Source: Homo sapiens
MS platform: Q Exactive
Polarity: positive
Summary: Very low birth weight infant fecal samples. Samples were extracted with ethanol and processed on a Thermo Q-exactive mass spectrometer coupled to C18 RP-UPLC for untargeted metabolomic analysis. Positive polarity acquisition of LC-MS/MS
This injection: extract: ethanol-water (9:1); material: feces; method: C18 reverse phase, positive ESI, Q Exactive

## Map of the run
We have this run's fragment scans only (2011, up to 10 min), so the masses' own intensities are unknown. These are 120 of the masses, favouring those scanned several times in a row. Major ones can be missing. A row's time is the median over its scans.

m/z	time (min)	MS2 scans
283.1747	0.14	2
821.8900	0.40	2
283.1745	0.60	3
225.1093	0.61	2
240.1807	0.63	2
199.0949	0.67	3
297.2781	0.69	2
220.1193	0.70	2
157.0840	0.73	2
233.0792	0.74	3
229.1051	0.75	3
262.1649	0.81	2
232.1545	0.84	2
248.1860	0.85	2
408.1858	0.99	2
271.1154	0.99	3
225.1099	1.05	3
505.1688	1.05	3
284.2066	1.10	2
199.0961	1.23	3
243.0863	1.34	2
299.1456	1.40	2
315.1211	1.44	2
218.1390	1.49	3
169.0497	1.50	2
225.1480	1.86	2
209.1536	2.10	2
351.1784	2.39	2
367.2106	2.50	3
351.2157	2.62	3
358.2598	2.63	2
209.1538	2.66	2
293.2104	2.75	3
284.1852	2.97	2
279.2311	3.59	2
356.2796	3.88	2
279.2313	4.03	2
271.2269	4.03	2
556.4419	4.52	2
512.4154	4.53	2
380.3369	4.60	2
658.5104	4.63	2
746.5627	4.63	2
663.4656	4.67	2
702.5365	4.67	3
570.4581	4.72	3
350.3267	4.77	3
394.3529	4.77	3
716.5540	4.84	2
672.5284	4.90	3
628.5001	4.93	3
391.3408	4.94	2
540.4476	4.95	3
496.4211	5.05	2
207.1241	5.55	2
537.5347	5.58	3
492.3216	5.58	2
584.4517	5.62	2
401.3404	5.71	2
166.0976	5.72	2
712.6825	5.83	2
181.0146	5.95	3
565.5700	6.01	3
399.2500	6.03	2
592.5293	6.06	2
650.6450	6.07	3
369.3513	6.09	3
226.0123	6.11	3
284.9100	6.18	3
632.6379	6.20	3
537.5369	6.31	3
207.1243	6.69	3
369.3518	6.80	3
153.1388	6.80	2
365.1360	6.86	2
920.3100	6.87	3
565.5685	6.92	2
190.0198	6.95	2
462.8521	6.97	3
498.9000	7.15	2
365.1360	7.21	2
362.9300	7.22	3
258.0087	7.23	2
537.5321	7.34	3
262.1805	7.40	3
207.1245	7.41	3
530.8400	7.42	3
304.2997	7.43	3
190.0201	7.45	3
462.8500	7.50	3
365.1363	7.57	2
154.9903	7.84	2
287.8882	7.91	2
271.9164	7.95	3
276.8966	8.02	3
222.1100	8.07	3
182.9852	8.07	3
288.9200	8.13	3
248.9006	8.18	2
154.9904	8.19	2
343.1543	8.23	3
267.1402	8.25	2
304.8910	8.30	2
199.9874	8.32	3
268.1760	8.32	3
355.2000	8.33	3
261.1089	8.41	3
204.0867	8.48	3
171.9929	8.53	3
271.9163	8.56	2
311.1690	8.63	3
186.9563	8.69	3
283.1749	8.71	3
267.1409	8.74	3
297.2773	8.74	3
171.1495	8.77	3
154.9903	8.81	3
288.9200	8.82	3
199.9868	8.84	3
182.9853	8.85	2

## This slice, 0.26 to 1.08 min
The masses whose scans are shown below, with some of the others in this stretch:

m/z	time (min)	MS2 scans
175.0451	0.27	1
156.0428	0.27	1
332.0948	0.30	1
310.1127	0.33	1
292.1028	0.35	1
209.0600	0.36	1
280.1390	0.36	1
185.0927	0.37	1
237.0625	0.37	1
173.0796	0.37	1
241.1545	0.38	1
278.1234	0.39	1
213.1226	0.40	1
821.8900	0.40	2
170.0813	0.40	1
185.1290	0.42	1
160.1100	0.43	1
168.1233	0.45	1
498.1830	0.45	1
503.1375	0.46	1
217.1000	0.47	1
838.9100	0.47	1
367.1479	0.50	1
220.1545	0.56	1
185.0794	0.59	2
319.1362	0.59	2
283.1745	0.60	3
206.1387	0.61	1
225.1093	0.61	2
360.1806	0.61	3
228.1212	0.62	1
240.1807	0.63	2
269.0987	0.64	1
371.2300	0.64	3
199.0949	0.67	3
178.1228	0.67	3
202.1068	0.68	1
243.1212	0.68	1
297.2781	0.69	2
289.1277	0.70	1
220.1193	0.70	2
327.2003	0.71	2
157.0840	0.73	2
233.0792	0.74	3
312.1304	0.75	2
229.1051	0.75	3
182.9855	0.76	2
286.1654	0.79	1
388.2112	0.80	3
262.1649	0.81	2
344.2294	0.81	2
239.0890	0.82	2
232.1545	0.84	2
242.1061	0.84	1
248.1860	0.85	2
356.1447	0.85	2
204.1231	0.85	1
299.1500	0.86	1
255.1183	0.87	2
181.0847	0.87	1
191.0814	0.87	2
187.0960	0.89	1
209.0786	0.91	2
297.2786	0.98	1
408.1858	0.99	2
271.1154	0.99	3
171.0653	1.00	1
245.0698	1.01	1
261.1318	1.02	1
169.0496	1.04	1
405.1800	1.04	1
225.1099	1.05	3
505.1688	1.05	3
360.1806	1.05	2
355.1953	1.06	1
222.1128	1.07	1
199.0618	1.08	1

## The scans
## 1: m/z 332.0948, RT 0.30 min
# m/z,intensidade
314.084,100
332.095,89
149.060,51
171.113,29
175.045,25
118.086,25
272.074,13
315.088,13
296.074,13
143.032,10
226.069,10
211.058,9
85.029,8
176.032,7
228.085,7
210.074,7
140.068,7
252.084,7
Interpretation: C11H19NNaO9+; most likely C11H19NO9 as [M+Na]+. No structure assigned. Confidence 0.94.
Assigned peaks: m/z 85.029 C4H5O2+; m/z 118.086 C5H12NO2+; m/z 140.068 C5H11NNaO2+; m/z 143.032 C4H8NaO4+; m/z 149.060 C9H9O2+; m/z 210.074 C8H13NNaO4+; m/z 211.058 C8H12NaO5+; m/z 226.069 C8H13NNaO5+; m/z 228.085 C8H15NNaO5+; m/z 252.084 C10H15NNaO5+ (loss of CH4O4); m/z 272.074 C9H15NNaO7+ (loss of C2H4O2); m/z 314.084 C11H17NNaO8+ (loss of H2O); m/z 332.095 precursor
Candidates for C11H19NO9 [M+Na]+, with the chance of each: N-acetylneuraminate, CC(=O)NC1C(O)CC(O)(C(=O)O)OC1C(O)C(O)CO: 0.28; Aceneuramic acid, CC(=O)NC(C(O)CC(=O)C(=O)O)C(O)C(O)C(O)CO: 0.10; CC(=O)N(O)C1C(O)CC(O)(C(=O)O)OC1CC(O)CO: 0.08; CC(=O)NC1CC(O)(C(=O)O)OC(C(O)C(O)CO)C1O: 0.07; CC(=O)NC(O)(CC(=O)C(=O)O)CC(O)C(O)C(O)CO: 0.06; none of these: 0.41

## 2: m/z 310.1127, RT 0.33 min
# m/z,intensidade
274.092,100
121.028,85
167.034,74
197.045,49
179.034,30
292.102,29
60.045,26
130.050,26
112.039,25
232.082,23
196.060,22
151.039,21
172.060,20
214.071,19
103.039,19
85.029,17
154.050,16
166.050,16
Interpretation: Comes out with scan 1, and together they fit one molecule, C11H19NO9, as [M+Na]+ there and [M+H]+ here. N-acetylneuraminate, C11H19NO9, [M+H]+, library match (level 2). SMILES C1(O)(C(=O)O)CC(O)C(NC(C)=O)C(C(O)C(O)CO)O1 The spectrum does not separate it from Aceneuramic acid (CC(=O)NC(C(O)CC(=O)C(=O)O)C(O)C(O)C(O)CO).
Assigned peaks: m/z 60.045 C2H6NO+; m/z 85.029 C4H5O2+; m/z 103.039 C4H7O3+; m/z 112.039 C5H6NO2+; m/z 121.028 C7H5O2+; m/z 130.050 C5H8NO3+; m/z 151.039 C8H7O3+; m/z 154.050 C7H8NO3+; m/z 166.050 C8H8NO3+; m/z 167.034 C8H7O4+; m/z 172.060 C7H10NO4+; m/z 179.034 C9H7O4+; m/z 196.060 C9H10NO4+; m/z 197.045 C9H9O5+; m/z 214.071 C9H12NO5+; m/z 232.082 C9H14NO6+ (loss of C2H6O3); m/z 274.092 C11H16NO7+ (loss of 2 H2O); m/z 292.102 C11H18NO8+ (loss of H2O)

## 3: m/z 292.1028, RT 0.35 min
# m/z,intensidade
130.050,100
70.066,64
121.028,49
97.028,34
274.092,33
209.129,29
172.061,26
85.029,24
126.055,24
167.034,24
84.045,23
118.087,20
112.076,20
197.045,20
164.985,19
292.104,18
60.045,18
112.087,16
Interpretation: Comes out with scan 2, and together they fit one molecule, C11H19NO9, as [M+H]+ there and [M+H-H2O]+ here. So this ion is probably C11H18NO8+.
Assigned peaks: m/z 60.045 C2H6NO+; m/z 70.066 C4H8N+; m/z 84.045 C4H6NO+; m/z 85.029 C4H5O2+; m/z 97.028 C5H5O2+; m/z 112.076 C6H10NO+; m/z 118.087 C5H12NO2+; m/z 121.028 C7H5O2+; m/z 126.055 C6H8NO2+; m/z 130.050 C5H8NO3+; m/z 167.034 C8H7O4+; m/z 172.061 C7H10NO4+; m/z 197.045 C9H9O5+; m/z 274.092 C11H16NO7+ (loss of H2O); m/z 292.104 precursor

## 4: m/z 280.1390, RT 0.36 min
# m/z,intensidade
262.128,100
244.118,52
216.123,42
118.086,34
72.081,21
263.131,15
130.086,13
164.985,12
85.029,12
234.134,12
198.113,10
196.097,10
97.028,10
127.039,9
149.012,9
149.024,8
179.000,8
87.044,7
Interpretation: C11H22NO7+; most likely C11H21NO7 as [M+H]+. No structure assigned. Confidence 0.97. Likely class: Carboxylic acids and derivatives.
Assigned peaks: m/z 72.081 C4H10N+; m/z 85.029 C4H5O2+; m/z 87.044 C4H7O2+; m/z 97.028 C5H5O2+; m/z 118.086 C5H12NO2+; m/z 127.039 C6H7O3+; m/z 130.086 C6H12NO2+; m/z 149.024 C8H5O3+; m/z 196.097 C10H14NO3+; m/z 198.113 C10H16NO3+; m/z 216.123 C10H18NO4+ (loss of CH2O2 + H2O); m/z 234.134 C10H20NO5+ (loss of CH2O2); m/z 244.118 C11H18NO5+ (loss of 2 H2O); m/z 262.128 C11H20NO6+ (loss of H2O)
Candidates for C11H21NO7 [M+H]+, with the chance of each: N-(1-Deoxy-1-fructosyl)valine, CC(C)C(NCC1(O)OC(CO)C(O)C1O)C(=O)O: 0.15; CC(C)C(NCC(=O)C(O)C(O)C(O)CO)C(=O)O: 0.08; N-(1-deoxy-fructopyranos-1-yl)-valine betaine, CC(C)C(NCC1(O)OCC(O)C(O)C1O)C(=O)O: 0.07; none of these: 0.70

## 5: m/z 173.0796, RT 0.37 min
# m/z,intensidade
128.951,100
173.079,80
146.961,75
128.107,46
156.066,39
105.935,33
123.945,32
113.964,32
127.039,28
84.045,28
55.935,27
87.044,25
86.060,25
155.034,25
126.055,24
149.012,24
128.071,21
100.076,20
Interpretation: Low-mass fragments fit 87.044 C4H7O2+. No formula scored well. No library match.

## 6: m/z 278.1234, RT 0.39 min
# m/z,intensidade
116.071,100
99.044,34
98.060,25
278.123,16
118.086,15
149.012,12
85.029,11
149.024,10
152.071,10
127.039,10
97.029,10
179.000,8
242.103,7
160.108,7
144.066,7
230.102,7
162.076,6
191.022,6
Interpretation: C11H20NO7+; most likely C11H19NO7 as [M+H]+. No structure assigned. Confidence 0.86.
Assigned peaks: m/z 85.029 C4H5O2+; m/z 97.029 C5H5O2+; m/z 98.060 C5H8NO+; m/z 99.044 C5H7O2+; m/z 116.071 C5H10NO2+; m/z 118.086 C5H12NO2+; m/z 127.039 C6H7O3+; m/z 144.066 C6H10NO3+; m/z 149.024 C8H5O3+; m/z 152.071 C8H10NO2+; m/z 162.076 C6H12NO4+; m/z 230.102 C10H16NO5+ (loss of CH4O2); m/z 242.103 C11H16NO5+ (loss of 2 H2O); m/z 278.123 precursor
Candidates for C11H19NO7 [M+H]+, with the chance of each: CC(=O)CCC(=O)NC1OC(CO)C(O)C(O)C1O: 0.21; none of these: 0.79

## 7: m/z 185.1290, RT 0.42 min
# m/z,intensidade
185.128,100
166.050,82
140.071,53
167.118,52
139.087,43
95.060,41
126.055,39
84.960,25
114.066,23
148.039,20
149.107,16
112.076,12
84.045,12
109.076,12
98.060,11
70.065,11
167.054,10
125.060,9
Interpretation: Ion formula C9H17N2O2+; adduct and structure open. Confidence 0.99.
Assigned peaks: m/z 70.065 C4H8N+; m/z 84.045 C4H6NO+; m/z 95.060 C5H7N2+ (loss of C4H10O2); m/z 98.060 C5H8NO+ (loss of C4H9NO); m/z 109.076 C6H9N2+ (loss of C3H8O2); m/z 112.076 C6H10NO+ (loss of C3H7NO); m/z 125.060 C7H9O2+ (loss of C2H8N2); m/z 126.055 C6H8NO2+ (loss of C3H9N); m/z 139.087 C7H11N2O+ (loss of C2H6O); m/z 140.071 C7H10NO2+ (loss of C2H7N); m/z 149.107 C9H13N2+ (loss of 2 H2O); m/z 167.118 C9H15N2O+ (loss of H2O); m/z 185.128 precursor

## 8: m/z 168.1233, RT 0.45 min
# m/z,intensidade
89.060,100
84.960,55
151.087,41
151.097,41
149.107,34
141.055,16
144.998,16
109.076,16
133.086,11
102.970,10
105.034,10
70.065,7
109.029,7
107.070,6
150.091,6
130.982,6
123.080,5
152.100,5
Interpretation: Tentatively Triethylene glycol, OCCOCCOCCO (C6H14O4, [M+NH4]+). Much of the strong signal is not assigned to this ion.

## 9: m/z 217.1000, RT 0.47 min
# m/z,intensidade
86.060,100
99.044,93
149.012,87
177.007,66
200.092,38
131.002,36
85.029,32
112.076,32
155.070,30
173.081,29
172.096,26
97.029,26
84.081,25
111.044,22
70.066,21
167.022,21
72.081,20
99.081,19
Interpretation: Low-mass fragments fit 86.060 C4H8NO+, 85.029 C4H5O2+, 84.081 C5H10N+, 72.081 C4H10N+, 70.066 C4H8N+. Commonly read as 84.081 (lysine or pipecolate immonium), 70.066 (proline immonium), though other structures fit. No formula scored well. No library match.

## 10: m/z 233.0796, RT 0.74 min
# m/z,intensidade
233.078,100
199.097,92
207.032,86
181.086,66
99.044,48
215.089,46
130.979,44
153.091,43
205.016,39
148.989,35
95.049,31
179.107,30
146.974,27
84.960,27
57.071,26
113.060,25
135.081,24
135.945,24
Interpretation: Tentative composition C11H14NaO4+. This spectrum alone may not be enough to confirm it. Much of the strong signal is not assigned to this ion.

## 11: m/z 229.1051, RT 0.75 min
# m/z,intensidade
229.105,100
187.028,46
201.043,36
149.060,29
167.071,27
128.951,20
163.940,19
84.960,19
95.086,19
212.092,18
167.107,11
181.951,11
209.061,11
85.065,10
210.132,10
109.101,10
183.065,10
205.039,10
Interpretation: Low-mass fragments fit 95.086 C7H11+. No formula scored well. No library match.

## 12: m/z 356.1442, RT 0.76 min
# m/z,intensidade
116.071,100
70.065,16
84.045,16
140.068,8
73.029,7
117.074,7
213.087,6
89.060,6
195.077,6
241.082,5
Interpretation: C15H22N3O7+; most likely C15H21N3O7 as [M+H]+. No structure assigned. Confidence 0.72.
Assigned peaks: m/z 70.065 C4H8N+; m/z 73.029 C3H5O2+; m/z 84.045 C4H6NO+; m/z 89.060 C4H9O2+; m/z 116.071 C5H10NO2+; m/z 195.077 C9H11N2O3+; m/z 213.087 C9H13N2O4+; m/z 241.082 C10H13N2O5+
Candidates, with the chance of each: Glu-Glu-Pro, NC(CCC(=O)O)C(=O)NC(CCC(=O)O)C(=O)N1CCCC1C(=O)O as [M+H-H2O]+: 0.18; O=C(O)CCC(NC(=O)C1CCC(=O)N1)C(=O)N1CCCC1C(=O)O as [M+H]+ (in silico): 0.13; none of these: 0.69

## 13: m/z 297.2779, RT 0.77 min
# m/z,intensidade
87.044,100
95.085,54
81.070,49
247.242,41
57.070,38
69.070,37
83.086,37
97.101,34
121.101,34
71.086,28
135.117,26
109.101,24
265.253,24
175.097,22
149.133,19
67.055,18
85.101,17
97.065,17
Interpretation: Neutral losses: CH4O to 265.253. Low-mass fragments fit 109.101 C8H13+, 97.101 C7H13+, 95.085 C7H11+, 87.044 C4H7O2+, 85.101 C6H13+, 83.086 C6H11+, 81.070 C6H9+, 71.086 C5H11+, 69.070 C5H9+, 67.055 C5H7+, 57.070 C4H9+. No formula scored well. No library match.

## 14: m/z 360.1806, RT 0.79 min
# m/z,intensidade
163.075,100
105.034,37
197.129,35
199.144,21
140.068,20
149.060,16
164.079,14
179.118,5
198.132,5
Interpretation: Tentatively Di(propylene glycol) dibenzoate, CC(COCC(C)OC(=O)c1ccccc1)OC(=O)c1ccccc1 or a related isomer (C20H22O5, [M+NH4]+). Confidence 0.59.
Assigned peaks: m/z 105.034 C7H5O+; m/z 149.060 C9H9O2+; m/z 163.075 C10H11O2+
Candidates for C20H22O5 [M+NH4]+, with the chance of each: Di(propylene glycol) dibenzoate, CC(COCC(C)OC(=O)c1ccccc1)OC(=O)c1ccccc1: 0.33; 2-(2-benzoyloxypropoxy)propyl benzoate, CC(COC(=O)c1ccccc1)OCC(C)OC(=O)c1ccccc1: 0.11; 3-(3-benzoyloxypropoxy)propyl benzoate, O=C(OCCCOCCCOC(=O)c1ccccc1)c1ccccc1: 0.08; 2-(1-benzoyloxypropan-2-yloxy)propyl benzoate, CC(COC(=O)c1ccccc1)OC(C)COC(=O)c1ccccc1: 0.06; none of these: 0.42

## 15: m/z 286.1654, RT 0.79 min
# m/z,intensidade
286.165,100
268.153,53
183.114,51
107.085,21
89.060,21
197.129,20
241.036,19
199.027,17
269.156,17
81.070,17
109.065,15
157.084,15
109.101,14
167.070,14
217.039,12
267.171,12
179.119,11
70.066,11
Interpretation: Tentative composition C14H24NO5+. A better scan would help confirm this. Confidence 0.71.
Assigned peaks: m/z 70.066 C4H8N+; m/z 81.070 C6H9+; m/z 89.060 C4H9O2+; m/z 107.085 C8H11+; m/z 109.065 C7H9O+; m/z 109.101 C8H13+; m/z 167.070 C9H11O3+; m/z 268.153 C14H22NO4+ (loss of H2O); m/z 286.165 precursor

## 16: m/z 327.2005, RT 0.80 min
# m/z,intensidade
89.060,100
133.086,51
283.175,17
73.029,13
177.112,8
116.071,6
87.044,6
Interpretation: Tentatively heptaethylene glycol, OCCOCCOCCOCCOCCOCCOCCO (C14H30O8, [M+H]+). Confidence 0.59. Likely class: Organooxygen compounds.
Assigned peaks: m/z 73.029 C3H5O2+; m/z 87.044 C4H7O2+; m/z 89.060 C4H9O2+; m/z 133.086 C6H13O3+; m/z 177.112 C8H17O4+; m/z 283.175 C12H27O7+ (loss of C2H4O)
Candidates for C14H30O8 [M+H]+, with the chance of each: heptaethylene glycol, OCCOCCOCCOCCOCCOCCOCCO: 0.59; none of these: 0.41

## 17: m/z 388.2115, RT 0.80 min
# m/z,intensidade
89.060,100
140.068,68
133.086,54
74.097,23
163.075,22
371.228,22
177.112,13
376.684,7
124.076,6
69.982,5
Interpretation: Tentative composition C22H30NO5+. A better scan would help confirm this. Confidence 0.77.
Assigned peaks: m/z 74.097 C4H12N+; m/z 124.076 C7H10NO+; m/z 163.075 C10H11O2+

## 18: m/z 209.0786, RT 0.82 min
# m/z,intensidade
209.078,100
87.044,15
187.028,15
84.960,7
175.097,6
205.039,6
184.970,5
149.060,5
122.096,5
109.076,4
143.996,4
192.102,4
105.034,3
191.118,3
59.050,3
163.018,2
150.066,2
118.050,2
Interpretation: Ion formula C9H14NaO4+; adduct and structure open. Another ion of the same compound would help confirm this.

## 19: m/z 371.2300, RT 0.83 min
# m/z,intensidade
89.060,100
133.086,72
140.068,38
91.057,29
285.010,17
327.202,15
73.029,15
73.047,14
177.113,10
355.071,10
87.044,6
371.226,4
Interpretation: Tentatively Octaethylene glycol, OCCOCCOCCOCCOCCOCCOCCOCCO (C16H34O9, [M+H]+). Confidence 0.51.
Assigned peaks: m/z 73.029 C3H5O2+; m/z 87.044 C4H7O2+; m/z 89.060 C4H9O2+; m/z 133.086 C6H13O3+; m/z 177.113 C8H17O4+; m/z 327.202 C14H31O8+ (loss of C2H4O); m/z 371.226 precursor
Candidates for C16H34O9 [M+H]+, with the chance of each: Octaethylene glycol, OCCOCCOCCOCCOCCOCCOCCOCCO: 0.51; none of these: 0.49

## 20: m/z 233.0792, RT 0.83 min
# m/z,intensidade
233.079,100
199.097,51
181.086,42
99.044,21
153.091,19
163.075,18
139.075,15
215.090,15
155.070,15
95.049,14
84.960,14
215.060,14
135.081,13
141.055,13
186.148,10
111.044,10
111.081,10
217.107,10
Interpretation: Tentative composition C11H14NaO4+. A better scan would help confirm this. Confidence 0.78.
Assigned peaks: m/z 95.049 C6H7O+; m/z 99.044 C5H7O2+; m/z 111.044 C6H7O2+; m/z 111.081 C7H11O+; m/z 135.081 C9H11O+ (loss of C2H3NaO3); m/z 139.075 C8H11O2+ (loss of C3H3NaO2); m/z 141.055 C7H9O3+ (loss of C4H5NaO); m/z 153.091 C9H13O2+ (loss of C2HNaO2); m/z 155.070 C8H11O3+ (loss of C3H3NaO); m/z 163.075 C10H11O2+ (loss of CH3NaO2); m/z 181.086 C10H13O3+ (loss of CHNaO); m/z 233.079 precursor

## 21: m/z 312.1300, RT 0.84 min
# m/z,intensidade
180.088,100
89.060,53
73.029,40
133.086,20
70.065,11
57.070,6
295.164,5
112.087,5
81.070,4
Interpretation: Tentatively N2,N2-Dimethylguanosine, CN(C)c1nc2c(ncn2C2OC(CO)C(O)C2O)c(=O)[nH]1 or a related isomer (C12H17N5O5, [M+H]+). Confidence 0.52. Likely class: Purine nucleosides.
Assigned peaks: m/z 57.070 C4H9+; m/z 70.065 C4H8N+; m/z 73.029 C3H5O2+; m/z 81.070 C6H9+; m/z 89.060 C4H9O2+; m/z 112.087 C5H10N3+; m/z 133.086 C6H13O3+; m/z 180.088 C7H10N5O+
Candidates for C12H17N5O5 [M+H]+, with the chance of each: N2,N2-Dimethylguanosine, CN(C)c1nc2c(ncn2C2OC(CO)C(O)C2O)c(=O)[nH]1: 0.17; OCCNc1ncnc2c1ncn2C1OC(CO)C(O)C1O: 0.03; none of these: 0.80

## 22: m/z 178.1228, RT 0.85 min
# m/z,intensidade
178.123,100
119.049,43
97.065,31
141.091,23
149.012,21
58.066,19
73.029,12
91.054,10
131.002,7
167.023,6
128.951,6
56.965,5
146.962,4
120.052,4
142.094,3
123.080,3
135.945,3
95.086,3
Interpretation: C11H16NO+; most likely C11H16NO as [M]+. No structure assigned. Confidence 0.81.
Assigned peaks: m/z 58.066 C3H8N+; m/z 91.054 C7H7+ (loss of C4H9NO); m/z 95.086 C7H11+ (loss of C4H5NO); m/z 97.065 C6H9O+ (loss of C5H7N); m/z 119.049 C8H7O+ (loss of C3H9N); m/z 123.080 C8H11O+ (loss of C3H5N); m/z 178.123 precursor
Candidates for C11H16NO [M]+, with the chance of each: trimethyl(phenacyl)azanium, C[N+](C)(C)CC(=O)c1ccccc1: 0.48; none of these: 0.52

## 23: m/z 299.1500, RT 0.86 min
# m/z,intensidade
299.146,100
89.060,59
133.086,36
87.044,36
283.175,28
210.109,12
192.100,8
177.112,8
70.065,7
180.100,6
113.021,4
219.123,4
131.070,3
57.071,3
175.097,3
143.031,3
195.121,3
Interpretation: Low-mass fragments fit 89.060 C4H9O2+, 87.044 C4H7O2+, 70.065 C4H8N+, 57.071 C4H9+. Commonly read as 89.060 (polyethylene glycol unit), though other structures fit. No formula scored well. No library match.

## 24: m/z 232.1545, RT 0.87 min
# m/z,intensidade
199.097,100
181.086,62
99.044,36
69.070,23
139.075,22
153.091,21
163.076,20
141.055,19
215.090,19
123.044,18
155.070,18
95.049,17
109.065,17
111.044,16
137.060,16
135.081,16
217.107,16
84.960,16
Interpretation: Tentative composition C11H22NO4+. Much of the strong signal is not assigned to this ion.

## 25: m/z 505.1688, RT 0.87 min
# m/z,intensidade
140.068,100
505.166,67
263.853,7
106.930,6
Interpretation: Ion formula C23H30NaO11+; adduct and structure open. Another ion of the same compound would help confirm this. Much of the strong signal is not assigned to this ion.

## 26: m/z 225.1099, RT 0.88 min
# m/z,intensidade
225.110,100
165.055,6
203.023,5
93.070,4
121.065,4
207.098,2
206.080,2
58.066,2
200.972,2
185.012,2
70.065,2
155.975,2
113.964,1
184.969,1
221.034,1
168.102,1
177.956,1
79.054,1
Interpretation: Low-mass fragments fit 70.065 C4H8N+, 58.066 C3H8N+. Commonly read as 70.065 (proline immonium), though other structures fit. No formula scored well. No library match.

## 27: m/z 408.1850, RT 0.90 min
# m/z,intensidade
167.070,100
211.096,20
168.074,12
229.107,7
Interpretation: Tentatively COc1cc(CC(O)CO)cc(OC)c1OC1OC(CO)C(O)C(O)C1O or a related isomer (C17H26O10, [M+NH4]+). Confidence 0.53.
Assigned peaks: m/z 167.070 C9H11O3+; m/z 211.096 C11H15O4+; m/z 229.107 C11H17O5+

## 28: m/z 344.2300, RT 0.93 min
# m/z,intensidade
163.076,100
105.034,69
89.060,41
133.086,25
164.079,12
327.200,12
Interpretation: Likely heptaethylene glycol, OCCOCCOCCOCCOCCOCCOCCO (C14H30O8, [M+NH4]+). Confidence 0.89. Likely class: Organooxygen compounds.
Assigned peaks: m/z 89.060 C4H9O2+ from *CCOCCO; m/z 105.034 C7H5O+; m/z 133.086 C6H13O3+ from *CCOCCOCCO; m/z 163.076 C10H11O2+; m/z 327.200 C14H31O8+ (loss of NH3)
Candidates for C14H30O8 [M+NH4]+, with the chance of each: heptaethylene glycol, OCCOCCOCCOCCOCCOCCOCCO: 0.89; none of these: 0.11

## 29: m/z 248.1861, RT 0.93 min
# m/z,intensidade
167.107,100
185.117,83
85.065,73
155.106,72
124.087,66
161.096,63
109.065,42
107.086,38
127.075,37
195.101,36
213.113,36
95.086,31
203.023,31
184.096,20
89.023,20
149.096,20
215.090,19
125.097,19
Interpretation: C12H26NO4+; most likely C12H22O4 as [M+NH4]+. No structure assigned. Confidence 0.86.
Assigned peaks: m/z 85.065 C5H9O+; m/z 89.023 C3H5O3+; m/z 95.086 C7H11+; m/z 107.086 C8H11+; m/z 109.065 C7H9O+; m/z 125.097 C8H13O+; m/z 127.075 C7H11O2+; m/z 149.096 C10H13O+; m/z 155.106 C9H15O2+; m/z 167.107 C10H15O2+; m/z 185.117 C10H17O3+

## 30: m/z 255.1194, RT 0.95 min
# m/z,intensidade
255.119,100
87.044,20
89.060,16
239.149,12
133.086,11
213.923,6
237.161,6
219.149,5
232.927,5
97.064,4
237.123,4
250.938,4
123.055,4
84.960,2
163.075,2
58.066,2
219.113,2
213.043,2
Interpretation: C11H20NaO5+; most likely C11H20O5 as [M+Na]+. No structure assigned. A better scan would help confirm this. Confidence 0.71.
Assigned peaks: m/z 87.044 C4H7O2+; m/z 89.060 C4H9O2+; m/z 97.064 C6H9O+; m/z 133.086 C6H13O3+; m/z 163.075 C10H11O2+; m/z 255.119 precursor

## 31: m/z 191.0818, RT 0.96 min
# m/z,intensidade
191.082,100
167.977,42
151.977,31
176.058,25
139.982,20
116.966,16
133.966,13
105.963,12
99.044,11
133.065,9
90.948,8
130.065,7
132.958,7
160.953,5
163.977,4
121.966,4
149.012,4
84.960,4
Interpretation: Tentative composition C10H11N2O2+. A better scan would help confirm this.

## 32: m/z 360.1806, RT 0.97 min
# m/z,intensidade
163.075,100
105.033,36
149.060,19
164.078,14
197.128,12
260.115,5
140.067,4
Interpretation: Tentatively Di(propylene glycol) dibenzoate, CC(COCC(C)OC(=O)c1ccccc1)OC(=O)c1ccccc1 (C20H22O5, [M+NH4]+). Confidence 0.61. Likely class: Benzene and substituted derivatives.
Assigned peaks: m/z 105.033 C7H5O+; m/z 149.060 C9H9O2+; m/z 163.075 C10H11O2+
Candidates for C20H22O5 [M+NH4]+, with the chance of each: Di(propylene glycol) dibenzoate, CC(COCC(C)OC(=O)c1ccccc1)OC(=O)c1ccccc1: 0.61; 2-(2-benzoyloxypropoxy)propyl benzoate, CC(COC(=O)c1ccccc1)OCC(C)OC(=O)c1ccccc1: 0.14; 2-(1-benzoyloxypropan-2-yloxy)propyl benzoate, CC(COC(=O)c1ccccc1)OC(C)COC(=O)c1ccccc1: 0.06; 3-(3-benzoyloxypropoxy)propyl benzoate, O=C(OCCCOCCCOC(=O)c1ccccc1)c1ccccc1: 0.04; none of these: 0.15

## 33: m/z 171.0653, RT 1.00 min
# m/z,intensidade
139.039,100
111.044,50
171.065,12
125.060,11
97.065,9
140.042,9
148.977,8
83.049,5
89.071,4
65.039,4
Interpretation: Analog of 2,6-Dihydroxy-4-Methoxytoluene (COc1cc(O)c(C)c(O)c1); mass difference +15.9949, +O. Formula C8H10O4, [M+H]+. The formula is firmer than the structure.
Assigned peaks: m/z 83.049 C5H7O+ (loss of C3H4O3); m/z 97.065 C6H9O+ (loss of C2H2O3); m/z 111.044 C6H7O2+ (loss of C2H4O2); m/z 125.060 C7H9O2+ (loss of CH2O2); m/z 139.039 C7H7O3+ (loss of CH4O); m/z 171.065 precursor

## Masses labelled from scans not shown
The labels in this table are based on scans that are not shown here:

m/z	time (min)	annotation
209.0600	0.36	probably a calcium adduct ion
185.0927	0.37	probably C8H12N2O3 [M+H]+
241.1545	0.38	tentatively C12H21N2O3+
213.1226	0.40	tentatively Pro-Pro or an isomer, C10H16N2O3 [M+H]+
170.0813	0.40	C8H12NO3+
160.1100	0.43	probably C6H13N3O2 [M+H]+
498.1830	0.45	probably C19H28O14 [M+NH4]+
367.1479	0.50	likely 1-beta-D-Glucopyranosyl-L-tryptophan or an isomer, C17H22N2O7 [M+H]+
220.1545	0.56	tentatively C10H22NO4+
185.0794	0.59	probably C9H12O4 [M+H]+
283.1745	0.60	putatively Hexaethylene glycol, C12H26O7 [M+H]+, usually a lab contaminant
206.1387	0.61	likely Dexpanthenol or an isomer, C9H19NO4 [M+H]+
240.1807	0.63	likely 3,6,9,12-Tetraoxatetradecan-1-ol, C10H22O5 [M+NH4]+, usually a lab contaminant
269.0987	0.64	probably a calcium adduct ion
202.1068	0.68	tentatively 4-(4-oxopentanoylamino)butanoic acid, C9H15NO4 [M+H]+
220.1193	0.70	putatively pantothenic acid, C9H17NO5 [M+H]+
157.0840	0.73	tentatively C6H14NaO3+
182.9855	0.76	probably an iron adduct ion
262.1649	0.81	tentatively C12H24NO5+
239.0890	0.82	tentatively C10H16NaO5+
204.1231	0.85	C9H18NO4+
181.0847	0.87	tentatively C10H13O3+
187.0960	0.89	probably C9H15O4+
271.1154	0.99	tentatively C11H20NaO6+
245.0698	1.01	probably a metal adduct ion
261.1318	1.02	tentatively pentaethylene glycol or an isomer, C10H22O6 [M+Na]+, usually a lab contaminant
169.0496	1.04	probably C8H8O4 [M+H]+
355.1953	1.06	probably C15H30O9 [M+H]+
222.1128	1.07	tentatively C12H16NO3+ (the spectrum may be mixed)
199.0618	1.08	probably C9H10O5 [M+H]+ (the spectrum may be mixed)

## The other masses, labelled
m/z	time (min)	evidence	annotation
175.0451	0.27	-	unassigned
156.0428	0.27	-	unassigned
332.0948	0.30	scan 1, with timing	probably [M+Na]+ of the molecule that gives 310.1127 (putatively N-acetylneuraminate or an isomer)
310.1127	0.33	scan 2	putatively N-acetylneuraminate or an isomer, C11H19NO9 [M+H]+
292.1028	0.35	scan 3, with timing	probably [M+H-H2O]+ of the molecule that gives 310.1127 (putatively N-acetylneuraminate or an isomer)
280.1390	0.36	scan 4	probably C11H21NO7 [M+H]+
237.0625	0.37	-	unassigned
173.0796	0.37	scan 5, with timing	probably [M+Na]+ of the molecule that gives 168.1233 (tentatively Triethylene glycol), usually a lab contaminant
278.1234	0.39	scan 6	probably C11H19NO7 [M+H]+
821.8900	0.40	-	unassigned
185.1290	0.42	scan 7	C9H17N2O2+
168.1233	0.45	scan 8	tentatively Triethylene glycol, C6H14O4 [M+NH4]+ (the spectrum may be mixed), usually a lab contaminant
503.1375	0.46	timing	probably [M+Na]+ of the molecule that gives 498.1830 (C19H28O14)
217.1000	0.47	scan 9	unassigned
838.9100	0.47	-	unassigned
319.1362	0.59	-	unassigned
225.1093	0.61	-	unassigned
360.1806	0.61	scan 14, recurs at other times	tentatively Di(propylene glycol) dibenzoate or an isomer, C20H22O5 [M+NH4]+, usually a lab contaminant (perhaps background, or a peak's tail)
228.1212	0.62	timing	probably [M+Na]+ of the molecule that gives 206.1387 (likely Dexpanthenol or an isomer)
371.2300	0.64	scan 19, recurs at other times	tentatively Octaethylene glycol, C16H34O9 [M+H]+, usually a lab contaminant (perhaps background, or a peak's tail)
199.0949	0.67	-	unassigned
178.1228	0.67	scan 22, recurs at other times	probably C11H16NO [M]+ (perhaps background, or a peak's tail)
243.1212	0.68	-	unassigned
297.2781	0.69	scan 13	unassigned
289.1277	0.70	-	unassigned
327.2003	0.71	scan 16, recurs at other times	tentatively heptaethylene glycol, C14H30O8 [M+H]+, usually a lab contaminant (perhaps background, or a peak's tail)
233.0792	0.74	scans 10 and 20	tentatively C11H14NaO4+ (the spectrum may be mixed)
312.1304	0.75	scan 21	tentatively N2,N2-Dimethylguanosine or an isomer, C12H17N5O5 [M+H]+
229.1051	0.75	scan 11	unassigned
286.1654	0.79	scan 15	tentatively C14H24NO5+
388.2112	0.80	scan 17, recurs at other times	tentatively C22H30NO5+ (perhaps background, or a peak's tail)
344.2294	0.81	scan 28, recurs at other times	likely heptaethylene glycol, C14H30O8 [M+NH4]+, usually a lab contaminant (perhaps background, or a peak's tail)
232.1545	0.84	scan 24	tentatively C11H22NO4+ (the spectrum may be mixed)
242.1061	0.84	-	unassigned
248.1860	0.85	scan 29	probably C12H22O4 [M+NH4]+
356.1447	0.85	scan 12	probably C15H21N3O7 [M+H]+
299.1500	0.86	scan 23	unassigned
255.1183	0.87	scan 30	probably C11H20O5 [M+Na]+
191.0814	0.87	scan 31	tentatively C10H11N2O2+
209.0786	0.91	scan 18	probably C9H14NaO4+
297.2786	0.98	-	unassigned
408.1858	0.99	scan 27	tentatively COc1cc(CC(O)CO)cc(OC)c1OC1OC(CO)C(O)C(O)C1O or an isomer, C17H26O10 [M+NH4]+
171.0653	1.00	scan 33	probably C8H10O4 [M+H]+
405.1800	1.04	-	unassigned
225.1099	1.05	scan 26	unassigned
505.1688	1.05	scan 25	probably C23H30NaO11+ (the spectrum may be mixed)
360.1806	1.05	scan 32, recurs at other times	tentatively Di(propylene glycol) dibenzoate, C20H22O5 [M+NH4]+, usually a lab contaminant (perhaps background, or a peak's tail)

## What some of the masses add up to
- At 0.33 min, 3 masses probably come from one molecule, putatively N-acetylneuraminate or an isomer (C11H19NO9): 310.1127 [M+H]+, 332.0948 [M+Na]+ and 292.1028 [M+H-H2O]+.
- At 0.45 min, 2 masses probably come from one molecule, tentatively Triethylene glycol (C6H14O4), usually a lab contaminant: 168.1233 [M+NH4]+ and 173.0796 [M+Na]+.
- At 0.45 min, 2 masses probably come from one molecule, C19H28O14: 498.1830 [M+NH4]+ and 503.1375 [M+Na]+.
- At 0.61 min, 2 masses probably come from one molecule, likely Dexpanthenol or an isomer (C9H19NO4): 206.1387 [M+H]+ and 228.1212 [M+Na]+.